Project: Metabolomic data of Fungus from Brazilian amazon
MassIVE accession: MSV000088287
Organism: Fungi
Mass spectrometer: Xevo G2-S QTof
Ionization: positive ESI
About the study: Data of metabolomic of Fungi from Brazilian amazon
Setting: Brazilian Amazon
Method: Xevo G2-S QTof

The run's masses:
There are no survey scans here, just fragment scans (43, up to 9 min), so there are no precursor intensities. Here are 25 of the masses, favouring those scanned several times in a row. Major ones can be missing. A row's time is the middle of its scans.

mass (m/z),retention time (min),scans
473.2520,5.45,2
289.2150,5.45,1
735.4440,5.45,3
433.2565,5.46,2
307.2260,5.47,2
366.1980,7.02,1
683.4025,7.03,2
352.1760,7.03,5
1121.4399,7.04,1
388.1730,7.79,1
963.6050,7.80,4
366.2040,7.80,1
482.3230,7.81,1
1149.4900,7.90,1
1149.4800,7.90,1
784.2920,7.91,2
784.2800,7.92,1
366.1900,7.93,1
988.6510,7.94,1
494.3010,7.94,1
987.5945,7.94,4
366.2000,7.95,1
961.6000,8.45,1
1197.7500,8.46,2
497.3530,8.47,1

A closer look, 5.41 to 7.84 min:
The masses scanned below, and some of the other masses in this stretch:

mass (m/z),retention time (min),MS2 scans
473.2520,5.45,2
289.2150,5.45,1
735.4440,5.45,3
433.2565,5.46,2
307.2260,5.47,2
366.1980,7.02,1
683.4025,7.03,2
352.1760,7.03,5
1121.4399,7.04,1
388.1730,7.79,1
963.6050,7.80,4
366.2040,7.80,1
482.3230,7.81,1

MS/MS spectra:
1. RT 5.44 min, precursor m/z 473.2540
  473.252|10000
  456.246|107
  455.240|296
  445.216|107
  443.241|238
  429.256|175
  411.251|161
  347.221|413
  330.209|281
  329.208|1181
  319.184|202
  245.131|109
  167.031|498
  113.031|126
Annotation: Best ion formula, uncertain: C25H38NaO7+.
Annotated peaks: 167.031: C6H8NaO4+ | 329.208: C19H30NaO3+ | 347.221: C21H31O4+ | 411.251: C24H36NaO4+ (CH2O3 lost) | 443.241: C24H36NaO6+ (CH2O lost) | 455.240: C25H36NaO6+ (H2O lost) | 473.252: precursor

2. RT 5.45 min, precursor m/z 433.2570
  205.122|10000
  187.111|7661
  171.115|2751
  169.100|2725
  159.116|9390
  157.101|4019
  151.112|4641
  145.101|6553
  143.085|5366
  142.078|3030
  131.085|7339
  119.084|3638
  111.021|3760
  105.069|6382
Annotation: Composition C25H37O6+; not identified further.
Annotated peaks: 105.069: C8H9+ | 131.085: C10H11+ | 142.078: C11H10+• | 143.085: C11H11+ | 145.101: C11H13+ | 151.112: C10H15O+ | 157.101: C12H13+ | 187.111: C13H15O+ | 205.122: C13H17O2+

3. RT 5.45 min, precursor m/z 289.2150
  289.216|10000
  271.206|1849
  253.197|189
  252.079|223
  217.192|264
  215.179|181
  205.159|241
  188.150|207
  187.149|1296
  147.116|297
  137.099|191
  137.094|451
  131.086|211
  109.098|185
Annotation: Composition C19H29O2+; not identified further.
Annotated peaks: 131.086: C10H11+ | 147.116: C11H15+ | 187.149: C14H19+ | 205.159: C14H21O+ (C5H8O lost) | 215.179: C16H23+ (C3H6O2 lost) | 271.206: C19H27O+ (H2O lost) | 289.216: precursor

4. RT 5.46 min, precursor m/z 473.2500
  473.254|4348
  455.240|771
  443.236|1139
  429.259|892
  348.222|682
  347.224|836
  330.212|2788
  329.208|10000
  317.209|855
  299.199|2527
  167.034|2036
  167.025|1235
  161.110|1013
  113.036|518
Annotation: Best ion formula, uncertain: C25H38NaO7+.

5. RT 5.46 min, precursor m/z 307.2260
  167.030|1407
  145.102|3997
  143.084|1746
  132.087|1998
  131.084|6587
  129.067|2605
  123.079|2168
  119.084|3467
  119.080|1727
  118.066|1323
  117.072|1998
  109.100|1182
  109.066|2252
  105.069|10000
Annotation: Best ion formula, uncertain: C19H31O3+. Some main peaks are unassigned, so the spectrum may be mixed.

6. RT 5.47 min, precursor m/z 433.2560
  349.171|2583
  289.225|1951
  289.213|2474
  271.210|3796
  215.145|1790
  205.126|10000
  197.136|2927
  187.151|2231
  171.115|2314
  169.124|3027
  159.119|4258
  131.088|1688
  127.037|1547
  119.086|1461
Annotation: Composition C25H37O6+; not identified further. A better scan would help confirm this. Some main peaks are unassigned, so the spectrum may be mixed.

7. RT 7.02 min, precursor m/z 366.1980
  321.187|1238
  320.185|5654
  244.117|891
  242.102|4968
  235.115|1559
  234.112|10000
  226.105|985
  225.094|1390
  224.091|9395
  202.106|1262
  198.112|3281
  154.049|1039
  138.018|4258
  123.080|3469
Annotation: Reads as calcium adduct ion (CaC15H36NO4S+).

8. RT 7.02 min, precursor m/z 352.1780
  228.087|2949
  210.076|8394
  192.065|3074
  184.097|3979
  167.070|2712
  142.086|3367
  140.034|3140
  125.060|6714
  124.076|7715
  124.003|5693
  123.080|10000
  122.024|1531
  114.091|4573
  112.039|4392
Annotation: Ion C18H26NO6+, likely [M+H]+ of C18H25NO6; structure open.
Structure candidates for C18H25NO6 [M+H]+, most likely first: 0.49 Demethyl-harzianic acid, CCCC=CC=CC(O)=C1C(=O)NC(CC(O)(C(=O)O)C(C)C)C1=O | 0.51 something else
Annotated peaks: 112.039: C5H6NO2+ | 114.091: C6H12NO+ | 122.024: C6H4NO2+ | 123.080: C8H11O+ | 124.076: C7H10NO+ | 125.060: C7H9O2+ | 140.034: C6H6NO3+ | 142.086: C7H12NO2+ | 167.070: C9H11O3+ | 184.097: C9H14NO3+ | 192.065: C10H10NO3+ | 210.076: C10H12NO4+ | 228.087: C10H14NO5+

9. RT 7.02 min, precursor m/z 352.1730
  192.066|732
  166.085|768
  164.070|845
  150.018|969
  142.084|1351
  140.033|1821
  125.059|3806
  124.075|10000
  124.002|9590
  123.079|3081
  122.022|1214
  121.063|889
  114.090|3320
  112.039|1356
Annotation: Ion C18H26NO6+, likely [M+H]+ of C18H25NO6; structure open. A better scan would help confirm this.
Structure candidates for C18H25NO6 [M+H]+, most likely first: 0.44 Demethyl-harzianic acid, CCCC=CC=CC(O)=C1C(=O)NC(CC(O)(C(=O)O)C(C)C)C1=O | 0.56 something else
Annotated peaks: 112.039: C5H6NO2+ | 123.079: C8H11O+ | 124.075: C7H10NO+ | 125.059: C7H9O2+ | 150.018: C7H4NO3+ | 164.070: C9H10NO2+ | 192.066: C10H10NO3+

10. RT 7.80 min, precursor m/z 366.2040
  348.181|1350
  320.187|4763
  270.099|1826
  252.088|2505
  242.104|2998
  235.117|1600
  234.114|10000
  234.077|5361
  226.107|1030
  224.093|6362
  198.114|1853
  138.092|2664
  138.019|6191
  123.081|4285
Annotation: Reads as calcium adduct ion (CaC15H36NO4S+).

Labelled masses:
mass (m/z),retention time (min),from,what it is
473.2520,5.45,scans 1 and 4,tentatively C25H38NaO7+
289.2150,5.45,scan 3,C19H29O2+
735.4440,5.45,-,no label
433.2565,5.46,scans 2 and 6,C25H37O6+
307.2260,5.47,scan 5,tentatively C19H31O3+ (the spectrum may be mixed)
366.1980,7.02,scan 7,probably a calcium adduct ion
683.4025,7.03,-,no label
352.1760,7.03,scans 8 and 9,probably C18H25NO6 [M+H]+
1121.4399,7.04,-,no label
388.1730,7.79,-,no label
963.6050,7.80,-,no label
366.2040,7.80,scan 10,probably a calcium adduct ion
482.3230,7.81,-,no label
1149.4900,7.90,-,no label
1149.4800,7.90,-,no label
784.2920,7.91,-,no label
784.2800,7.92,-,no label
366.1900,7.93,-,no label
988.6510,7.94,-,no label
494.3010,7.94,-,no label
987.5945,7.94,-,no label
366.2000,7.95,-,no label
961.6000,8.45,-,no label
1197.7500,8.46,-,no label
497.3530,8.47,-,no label